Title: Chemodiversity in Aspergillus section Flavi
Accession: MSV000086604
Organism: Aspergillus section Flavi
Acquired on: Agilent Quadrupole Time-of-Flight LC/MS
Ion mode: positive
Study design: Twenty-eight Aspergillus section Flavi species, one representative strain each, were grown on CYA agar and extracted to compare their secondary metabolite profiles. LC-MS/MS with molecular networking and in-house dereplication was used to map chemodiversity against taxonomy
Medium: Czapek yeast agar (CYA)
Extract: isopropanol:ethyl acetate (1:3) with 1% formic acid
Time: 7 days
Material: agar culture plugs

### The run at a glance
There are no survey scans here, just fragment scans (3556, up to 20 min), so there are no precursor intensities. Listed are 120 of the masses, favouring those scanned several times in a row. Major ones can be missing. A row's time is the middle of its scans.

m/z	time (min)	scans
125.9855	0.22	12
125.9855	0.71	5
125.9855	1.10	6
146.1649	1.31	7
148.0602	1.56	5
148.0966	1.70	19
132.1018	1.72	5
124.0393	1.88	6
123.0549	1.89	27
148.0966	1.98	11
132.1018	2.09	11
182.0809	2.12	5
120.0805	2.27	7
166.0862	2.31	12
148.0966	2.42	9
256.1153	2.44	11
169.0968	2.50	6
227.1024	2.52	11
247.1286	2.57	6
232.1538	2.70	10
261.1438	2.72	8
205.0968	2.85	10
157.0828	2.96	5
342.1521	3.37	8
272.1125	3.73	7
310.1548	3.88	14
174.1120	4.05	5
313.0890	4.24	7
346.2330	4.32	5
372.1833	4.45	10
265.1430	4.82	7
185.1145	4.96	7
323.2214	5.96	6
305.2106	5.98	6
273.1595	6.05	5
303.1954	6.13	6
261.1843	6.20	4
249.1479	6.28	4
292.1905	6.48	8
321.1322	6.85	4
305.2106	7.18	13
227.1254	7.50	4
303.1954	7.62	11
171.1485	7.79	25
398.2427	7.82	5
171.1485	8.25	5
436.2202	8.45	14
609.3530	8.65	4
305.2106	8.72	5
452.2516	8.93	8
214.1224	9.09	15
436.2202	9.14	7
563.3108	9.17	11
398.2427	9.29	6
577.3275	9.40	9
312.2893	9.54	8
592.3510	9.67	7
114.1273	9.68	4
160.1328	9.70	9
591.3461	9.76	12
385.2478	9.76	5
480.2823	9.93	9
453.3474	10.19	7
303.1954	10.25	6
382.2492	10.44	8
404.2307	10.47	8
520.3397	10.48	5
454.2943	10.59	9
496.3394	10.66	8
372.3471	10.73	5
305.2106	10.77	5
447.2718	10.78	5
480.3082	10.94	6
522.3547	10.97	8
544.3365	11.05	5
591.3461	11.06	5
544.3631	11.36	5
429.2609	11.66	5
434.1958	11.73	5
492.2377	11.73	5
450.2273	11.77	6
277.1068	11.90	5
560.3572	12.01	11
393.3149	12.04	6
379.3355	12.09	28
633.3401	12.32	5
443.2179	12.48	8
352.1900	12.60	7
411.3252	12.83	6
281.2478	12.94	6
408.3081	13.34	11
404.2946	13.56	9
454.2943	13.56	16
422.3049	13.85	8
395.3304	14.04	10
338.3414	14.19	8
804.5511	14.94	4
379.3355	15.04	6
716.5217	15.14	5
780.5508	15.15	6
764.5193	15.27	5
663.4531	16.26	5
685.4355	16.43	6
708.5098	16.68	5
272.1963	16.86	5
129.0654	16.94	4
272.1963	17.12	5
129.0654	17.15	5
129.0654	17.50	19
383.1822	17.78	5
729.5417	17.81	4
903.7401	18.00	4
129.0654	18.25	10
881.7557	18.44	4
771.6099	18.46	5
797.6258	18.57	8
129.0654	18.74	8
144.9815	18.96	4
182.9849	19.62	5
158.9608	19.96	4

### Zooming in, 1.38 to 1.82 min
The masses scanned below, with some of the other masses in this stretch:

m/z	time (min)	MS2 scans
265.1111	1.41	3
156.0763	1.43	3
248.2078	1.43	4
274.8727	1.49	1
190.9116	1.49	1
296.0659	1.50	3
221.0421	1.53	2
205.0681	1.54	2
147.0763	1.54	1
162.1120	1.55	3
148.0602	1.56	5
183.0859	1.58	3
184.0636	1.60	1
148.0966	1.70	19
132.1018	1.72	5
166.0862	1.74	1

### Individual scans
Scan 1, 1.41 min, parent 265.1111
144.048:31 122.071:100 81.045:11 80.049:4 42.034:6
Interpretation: The ion is C12H17N4OS+. Likely class: Diazines.
Fragment ions:
42.034 = C2H4N+
80.049 = C5H6N+
81.045 = C4H5N2+
122.071 = C6H8N3+
144.048 = C6H10NOS+

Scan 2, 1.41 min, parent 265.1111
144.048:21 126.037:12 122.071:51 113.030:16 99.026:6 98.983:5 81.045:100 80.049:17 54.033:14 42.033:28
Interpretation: [M]+ of Thiamine (C12H17N4OS); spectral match. Cc1c(CCO)sc[n+]1Cc1cnc(C)nc1N.
Fragment ions:
42.033 = C2H4N+
54.033 = C3H4N+
80.049 = C5H6N+
81.045 = C4H5N2+
99.026 = C5H7S+
122.071 = C6H8N3+ (piece *Cc1cnc(C)nc1N)
126.037 = C6H8NS+
144.048 = C6H10NOS+

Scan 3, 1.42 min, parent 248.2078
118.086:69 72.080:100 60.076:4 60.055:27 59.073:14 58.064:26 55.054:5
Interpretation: Fragments with one fitting formula: 72.080 C4H10N+, 58.064 C3H8N+.

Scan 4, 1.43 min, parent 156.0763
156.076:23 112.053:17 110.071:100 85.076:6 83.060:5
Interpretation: [M+H]+ of C6H9N3O2, probably histidine, NC(Cc1c[nH]cn1)C(=O)O. Likely class: Carboxylic acids and derivatives.
Chance of each structure for C6H9N3O2 [M+H]+:
histidine, NC(Cc1c[nH]cn1)C(=O)O (0.88)
something else (0.12)
Fragment ions:
83.060 = C4H7N2+ (piece *Cc1c[nH]cn1)
85.076 = C4H9N2+ loss of C2HNO2
110.071 = C5H8N3+ histidine immonium
156.076 = C6H10N3O2+ precursor

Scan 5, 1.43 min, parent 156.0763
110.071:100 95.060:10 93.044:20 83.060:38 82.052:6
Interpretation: Neutral formula C6H9N3O2 ([M+H]+); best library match histidine, SMILES C(N)(Cc1cnc[nH]1)C(=O)O. (Organic acids and derivatives / Carboxylic acids and derivatives).
Fragment ions:
83.060 = C4H7N2+ (piece *Cc1cnc[nH]1)
93.044 = C5H5N2+ loss of CH5NO2
95.060 = C5H7N2+ loss of CH3NO2
110.071 = C5H8N3+ histidine immonium

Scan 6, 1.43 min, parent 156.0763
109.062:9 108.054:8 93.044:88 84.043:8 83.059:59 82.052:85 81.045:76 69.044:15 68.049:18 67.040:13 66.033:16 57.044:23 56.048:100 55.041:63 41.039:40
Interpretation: Tentatively histidine, NC(Cc1c[nH]cn1)C(=O)O (C6H9N3O2, [M+H]+). Likely class: Carboxylic acids and derivatives.
Chance of each structure for C6H9N3O2 [M+H]+:
histidine, NC(Cc1c[nH]cn1)C(=O)O (0.60)
[2-amino-2-(1H-imidazol-5-yl)ethyl] formate, NC(COC=O)c1cnc[nH]1 (0.12)
2-amino-2-(3-amino-1H-pyrrol-2-yl)acetic acid, Nc1cc[nH]c1C(N)C(=O)O (0.03)
NC(Cc1cn2n1C2)C(=O)O (0.03)
something else (0.22)
Fragment ions:
41.039 = C3H5+
56.048 = C3H6N+
57.044 = C2H5N2+ loss of C4H5NO2
66.033 = C4H4N+ loss of C2H6N2O2
68.049 = C4H6N+ loss of C2H4N2O2
69.044 = C3H5N2+ loss of C3H5NO2
81.045 = C4H5N2+ loss of C2H5NO2
83.059 = C4H7N2+ loss of C2H3NO2
93.044 = C5H5N2+ loss of CH5NO2

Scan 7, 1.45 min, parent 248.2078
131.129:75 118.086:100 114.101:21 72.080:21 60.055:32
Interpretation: Formula candidates: C10H26N5O2+ 0.56. The first would be C10H25N5O2 as [M+H]+. Under C10H26N5O2+: assigned product ions: 131.129 C5H15N4+, 118.086 C5H12NO2+, 114.101 C5H12N3+, 72.080 C4H10N+.

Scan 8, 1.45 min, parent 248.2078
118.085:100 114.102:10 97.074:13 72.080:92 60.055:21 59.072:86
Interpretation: Formula candidates: C10H26N5O2+ 0.53. The first would be C10H25N5O2 as [M+H]+. Under C10H26N5O2+: fragment formulas: 118.085 C5H12NO2+, 114.102 C5H12N3+, 72.080 C4H10N+.

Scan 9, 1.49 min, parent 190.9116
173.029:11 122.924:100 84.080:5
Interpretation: Probably not a sample metabolite as such: salt cluster ion, C2H2O4NaK2+.

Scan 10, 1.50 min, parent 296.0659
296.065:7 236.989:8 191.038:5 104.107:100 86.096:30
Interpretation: [M+K]+ of C8H20NO6P, probably Glycero-3-phosphocholine, C[N+](C)(C)CCOP(=O)([O-])OCC(O)CO. Likely class: Glycerophospholipids.
Chance of each structure for C8H20NO6P [M+K]+:
Glycero-3-phosphocholine, C[N+](C)(C)CCOP(=O)([O-])OCC(O)CO (0.87)
something else (0.13)
Fragment ions:
86.096 = C5H12N+
104.107 = C5H14NO+ choline
296.065 = C8H20KNO6P+ precursor

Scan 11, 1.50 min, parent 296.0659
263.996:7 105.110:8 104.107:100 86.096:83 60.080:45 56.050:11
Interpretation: [M+K]+ of C8H20NO6P, probably Glycero-3-phosphocholine, C[N+](C)(C)CCOP(=O)([O-])OCC(O)CO.
Chance of each structure for C8H20NO6P [M+K]+:
Glycero-3-phosphocholine, C[N+](C)(C)CCOP(=O)([O-])OCC(O)CO (0.88)
something else (0.12)
Fragment ions:
56.050 = C3H6N+
60.080 = C3H10N+ protonated trimethylamine
86.096 = C5H12N+
104.107 = C5H14NO+ choline

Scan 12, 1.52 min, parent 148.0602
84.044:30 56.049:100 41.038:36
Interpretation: The ion is C5H10NO4+. Likely class: Carboxylic acids and derivatives.
Fragment ions:
41.038 = C3H5+
56.049 = C3H6N+ loss of C2H4O4
84.044 = C4H6NO+ loss of CH2O2 + H2O

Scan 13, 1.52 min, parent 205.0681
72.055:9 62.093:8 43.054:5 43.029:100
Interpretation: Best ion formula, uncertain: C6H14NaO6+. A better scan would help confirm this. Much of the strong signal is not assigned to this ion.

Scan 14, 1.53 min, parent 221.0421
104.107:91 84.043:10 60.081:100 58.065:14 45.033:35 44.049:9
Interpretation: The ion is C6H14KO6+. This ion alone may not settle the call. Much of the strong signal is not assigned to this ion.

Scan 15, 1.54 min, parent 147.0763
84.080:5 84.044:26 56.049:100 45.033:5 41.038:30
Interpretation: Formula C5H10N2O3, ion [M+H]+. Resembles Glutamine (N=C(O)CCC(N)C(=O)O) but not peak for peak; possibly an isomer.
Fragment ions:
41.038 = C3H5+
56.049 = C3H6N+ loss of C2H5NO3
84.044 = C4H6NO+ loss of CH5NO2

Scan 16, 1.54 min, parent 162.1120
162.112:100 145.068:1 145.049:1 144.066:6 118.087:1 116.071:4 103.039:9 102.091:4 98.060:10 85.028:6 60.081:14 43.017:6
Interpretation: The ion is C7H16NO3+.
Fragment ions:
43.017 = C2H3O+
60.081 = C3H10N+
85.028 = C4H5O2+
98.060 = C5H8NO+
102.091 = C5H12NO+ loss of C2H4O2
103.039 = C4H7O3+ loss of C3H9N
116.071 = C5H10NO2+ loss of C2H6O
118.087 = C5H12NO2+ loss of C2H4O
162.112 = C7H16NO3+ precursor

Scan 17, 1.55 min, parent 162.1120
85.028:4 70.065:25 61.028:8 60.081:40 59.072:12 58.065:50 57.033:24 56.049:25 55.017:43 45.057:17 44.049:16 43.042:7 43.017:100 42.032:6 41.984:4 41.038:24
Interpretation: The ion is C7H16NO3+. Likely class: Organonitrogen compounds.
Fragment ions:
41.038 = C3H5+
43.017 = C2H3O+
44.049 = C2H6N+
55.017 = C3H3O+
56.049 = C3H6N+
57.033 = C3H5O+
58.065 = C3H8N+
60.081 = C3H10N+
61.028 = C2H5O2+
70.065 = C4H8N+ loss of C3H8O3
85.028 = C4H5O2+

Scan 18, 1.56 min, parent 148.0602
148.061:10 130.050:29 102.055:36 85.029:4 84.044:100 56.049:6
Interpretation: glutamic acid, C5H9NO4, [M+H]+, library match (level 2). SMILES NC(CCC(=O)O)C(=O)O. Compound class: Organic acids and derivatives / Carboxylic acids and derivatives.
Fragment ions:
56.049 = C3H6N+ loss of C2H4O4
84.044 = C4H6NO+ loss of CH2O2 + H2O
102.055 = C4H8NO2+ loss of CH2O2
130.050 = C5H8NO3+ loss of H2O
148.061 = C5H10NO4+ precursor

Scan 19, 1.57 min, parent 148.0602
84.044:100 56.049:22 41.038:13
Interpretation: C5H9NO4, seen as [M+H]+. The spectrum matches glutamic acid, NC(CCC(=O)O)C(=O)O (MSI level 2).
Fragment ions:
41.038 = C3H5+
56.049 = C3H6N+ loss of C2H4O4
84.044 = C4H6NO+ loss of CH2O2 + H2O

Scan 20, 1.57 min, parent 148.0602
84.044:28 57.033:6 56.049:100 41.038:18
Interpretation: The ion is C5H10NO4+. Likely class: Carboxylic acids and derivatives.
Fragment ions:
41.038 = C3H5+
56.049 = C3H6N+ loss of C2H4O4
57.033 = C3H5O+ loss of C2H5NO3
84.044 = C4H6NO+ loss of CH2O2 + H2O

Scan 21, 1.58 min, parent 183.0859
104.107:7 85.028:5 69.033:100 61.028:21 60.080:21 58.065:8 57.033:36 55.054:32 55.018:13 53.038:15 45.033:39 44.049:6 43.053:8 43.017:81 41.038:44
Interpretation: Tentative: Mannitol (C6H14O6, [M+H]+), OC(CO)C(O)C(O)C(O)CO, or a close isomer. A positional isomer or stereoisomer could give the same spectrum.
Fragment ions:
41.038 = C3H5+
43.017 = C2H3O+
43.053 = C3H7+
45.033 = C2H5O+
53.038 = C4H5+
55.018 = C3H3O+
55.054 = C4H7+
57.033 = C3H5O+
61.028 = C2H5O2+
69.033 = C4H5O+
85.028 = C4H5O2+

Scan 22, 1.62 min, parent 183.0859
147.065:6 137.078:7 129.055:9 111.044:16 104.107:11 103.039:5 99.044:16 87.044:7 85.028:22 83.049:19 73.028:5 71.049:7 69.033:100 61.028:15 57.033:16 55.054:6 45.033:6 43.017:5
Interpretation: Level 3: C6H14O6 | [M+H]+ | Mannitol or isomer | OCC(O)C(O)C(O)C(O)CO. Compound class: Organic oxygen compounds / Organooxygen compounds.
Fragment ions:
55.054 = C4H7+
57.033 = C3H5O+
61.028 = C2H5O2+
69.033 = C4H5O+
71.049 = C4H7O+
73.028 = C3H5O2+
83.049 = C5H7O+
85.028 = C4H5O2+
87.044 = C4H7O2+
99.044 = C5H7O2+
103.039 = C4H7O3+
111.044 = C6H7O2+
129.055 = C6H9O3+ loss of 3 H2O
147.065 = C6H11O4+ loss of 2 H2O

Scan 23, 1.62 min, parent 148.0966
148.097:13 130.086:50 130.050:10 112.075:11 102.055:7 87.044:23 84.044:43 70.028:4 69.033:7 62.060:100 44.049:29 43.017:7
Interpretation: The ion is C6H14NO3+. Likely class: Organonitrogen compounds.
Fragment ions:
43.017 = C2H3O+
44.049 = C2H6N+
62.060 = C2H8NO+ loss of C4H6O2
69.033 = C4H5O+
70.028 = C3H4NO+
84.044 = C4H6NO+
87.044 = C4H7O2+ loss of C2H7NO
102.055 = C4H8NO2+ loss of C2H6O
112.075 = C6H10NO+ loss of 2 H2O
130.086 = C6H12NO2+ loss of H2O
148.097 = C6H14NO3+ precursor

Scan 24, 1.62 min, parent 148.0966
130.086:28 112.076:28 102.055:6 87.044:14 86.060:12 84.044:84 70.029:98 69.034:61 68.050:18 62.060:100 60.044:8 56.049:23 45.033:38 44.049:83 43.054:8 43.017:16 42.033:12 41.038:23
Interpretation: The ion is C6H14NO3+.
Fragment ions:
41.038 = C3H5+
42.033 = C2H4N+
43.017 = C2H3O+
43.054 = C3H7+
44.049 = C2H6N+
45.033 = C2H5O+
56.049 = C3H6N+ loss of C3H8O3
60.044 = C2H6NO+ loss of C4H8O2
62.060 = C2H8NO+ loss of C4H6O2
68.050 = C4H6N+
69.034 = C4H5O+
70.029 = C3H4NO+
84.044 = C4H6NO+
86.060 = C4H8NO+ loss of C2H6O2
87.044 = C4H7O2+ loss of C2H7NO
102.055 = C4H8NO2+ loss of C2H6O
112.076 = C6H10NO+ loss of 2 H2O
130.086 = C6H12NO2+ loss of H2O

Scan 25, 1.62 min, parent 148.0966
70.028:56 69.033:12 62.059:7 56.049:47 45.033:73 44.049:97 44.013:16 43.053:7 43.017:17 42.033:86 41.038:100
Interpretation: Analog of 4-(2-Hydroxyethyl)morpholine (OCCN1CCOCC1); mass difference +15.9949, +O. That gives C6H13NO3 ([M+H]+). The link is tentative.
Fragment ions:
41.038 = C3H5+
42.033 = C2H4N+
43.017 = C2H3O+
43.053 = C3H7+
44.049 = C2H6N+
45.033 = C2H5O+
56.049 = C3H6N+ loss of C3H8O3
70.028 = C3H4NO+

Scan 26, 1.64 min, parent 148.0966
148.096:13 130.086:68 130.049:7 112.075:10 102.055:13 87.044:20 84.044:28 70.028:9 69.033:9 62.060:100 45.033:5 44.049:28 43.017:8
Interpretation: The ion is C6H14NO3+. Likely class: Organonitrogen compounds.
Fragment ions:
43.017 = C2H3O+
44.049 = C2H6N+
45.033 = C2H5O+
62.060 = C2H8NO+ loss of C4H6O2
69.033 = C4H5O+
70.028 = C3H4NO+
84.044 = C4H6NO+
87.044 = C4H7O2+ loss of C2H7NO
102.055 = C4H8NO2+ loss of C2H6O
112.075 = C6H10NO+ loss of 2 H2O
130.086 = C6H12NO2+ loss of H2O
148.096 = C6H14NO3+ precursor

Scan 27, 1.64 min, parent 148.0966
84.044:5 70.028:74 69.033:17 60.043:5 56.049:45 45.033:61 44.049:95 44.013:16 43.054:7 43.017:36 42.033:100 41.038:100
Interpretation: The ion is C6H14NO3+.
Fragment ions:
41.038 = C3H5+
42.033 = C2H4N+
43.017 = C2H3O+
43.054 = C3H7+
44.013 = CH2NO+
44.049 = C2H6N+
45.033 = C2H5O+
56.049 = C3H6N+ loss of C3H8O3
60.043 = C2H6NO+ loss of C4H8O2
69.033 = C4H5O+
70.028 = C3H4NO+
84.044 = C4H6NO+

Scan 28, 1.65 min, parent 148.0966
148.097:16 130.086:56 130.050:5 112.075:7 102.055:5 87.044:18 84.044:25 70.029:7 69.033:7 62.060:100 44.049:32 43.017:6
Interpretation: The ion is C6H14NO3+. Likely class: Organonitrogen compounds.
Fragment ions:
43.017 = C2H3O+
44.049 = C2H6N+
62.060 = C2H8NO+ loss of C4H6O2
69.033 = C4H5O+
70.029 = C3H4NO+
84.044 = C4H6NO+
87.044 = C4H7O2+ loss of C2H7NO
102.055 = C4H8NO2+ loss of C2H6O
112.075 = C6H10NO+ loss of 2 H2O
130.086 = C6H12NO2+ loss of H2O
148.097 = C6H14NO3+ precursor

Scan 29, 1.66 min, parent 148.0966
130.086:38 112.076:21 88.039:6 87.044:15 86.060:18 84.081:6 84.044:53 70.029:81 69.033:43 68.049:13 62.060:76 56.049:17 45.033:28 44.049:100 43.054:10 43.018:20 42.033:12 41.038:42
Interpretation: The ion is C6H14NO3+. Likely class: Organonitrogen compounds.
Fragment ions:
41.038 = C3H5+
42.033 = C2H4N+
43.018 = C2H3O+
43.054 = C3H7+
44.049 = C2H6N+
45.033 = C2H5O+
56.049 = C3H6N+ loss of C3H8O3
62.060 = C2H8NO+ loss of C4H6O2
68.049 = C4H6N+
69.033 = C4H5O+
70.029 = C3H4NO+
84.044 = C4H6NO+
84.081 = C5H10N+ loss of CH2O2 + H2O
86.060 = C4H8NO+ loss of C2H6O2
87.044 = C4H7O2+ loss of C2H7NO
88.039 = C3H6NO2+ loss of C3H8O
112.076 = C6H10NO+ loss of 2 H2O
130.086 = C6H12NO2+ loss of H2O

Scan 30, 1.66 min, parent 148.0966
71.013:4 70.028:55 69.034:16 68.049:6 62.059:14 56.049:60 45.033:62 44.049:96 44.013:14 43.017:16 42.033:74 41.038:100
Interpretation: The ion is C6H14NO3+.
Fragment ions:
41.038 = C3H5+
42.033 = C2H4N+
43.017 = C2H3O+
44.013 = CH2NO+
44.049 = C2H6N+
45.033 = C2H5O+
56.049 = C3H6N+ loss of C3H8O3
62.059 = C2H8NO+ loss of C4H6O2
68.049 = C4H6N+
69.034 = C4H5O+
70.028 = C3H4NO+
71.013 = C3H3O2+

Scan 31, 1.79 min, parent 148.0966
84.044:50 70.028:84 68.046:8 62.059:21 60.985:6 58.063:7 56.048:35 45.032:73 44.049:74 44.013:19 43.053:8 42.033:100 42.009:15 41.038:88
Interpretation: The ion is C6H14NO3+. A better scan would help confirm this.
Fragment ions:
41.038 = C3H5+
42.033 = C2H4N+
44.013 = CH2NO+
44.049 = C2H6N+
56.048 = C3H6N+ loss of C3H8O3
70.028 = C3H4NO+
84.044 = C4H6NO+

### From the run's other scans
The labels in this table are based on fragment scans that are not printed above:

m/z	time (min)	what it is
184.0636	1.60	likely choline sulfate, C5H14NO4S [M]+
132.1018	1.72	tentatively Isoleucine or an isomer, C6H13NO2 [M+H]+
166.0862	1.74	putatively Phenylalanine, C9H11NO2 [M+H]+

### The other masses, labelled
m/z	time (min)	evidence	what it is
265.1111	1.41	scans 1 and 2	putatively Thiamine, C12H17N4OS [M]+
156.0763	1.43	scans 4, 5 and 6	likely histidine, C6H9N3O2 [M+H]+
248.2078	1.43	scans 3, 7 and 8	unlabelled
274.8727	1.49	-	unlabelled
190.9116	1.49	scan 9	probably a salt cluster ion
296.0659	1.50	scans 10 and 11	likely Glycero-3-phosphocholine, C8H20NO6P [M+K]+
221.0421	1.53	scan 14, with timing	probably [M+K]+ of the molecule that gives 183.0859 (tentatively Mannitol or an isomer)
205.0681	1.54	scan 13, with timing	probably [M+Na]+ of the molecule that gives 183.0859 (tentatively Mannitol or an isomer)
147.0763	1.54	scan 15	tentatively Glutamine or an isomer, C5H10N2O3 [M+H]+
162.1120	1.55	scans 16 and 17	C7H16NO3+
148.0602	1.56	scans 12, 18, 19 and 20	putatively glutamic acid, C5H9NO4 [M+H]+
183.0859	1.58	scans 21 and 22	tentatively Mannitol or an isomer, C6H14O6 [M+H]+
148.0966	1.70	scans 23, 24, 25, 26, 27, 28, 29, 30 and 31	probably C6H13NO3 [M+H]+

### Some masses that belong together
- At 1.58 min, 3 masses probably come from one molecule, tentatively Mannitol or an isomer (C6H14O6): 183.0859 [M+H]+, 205.0681 [M+Na]+ and 221.0421 [M+K]+.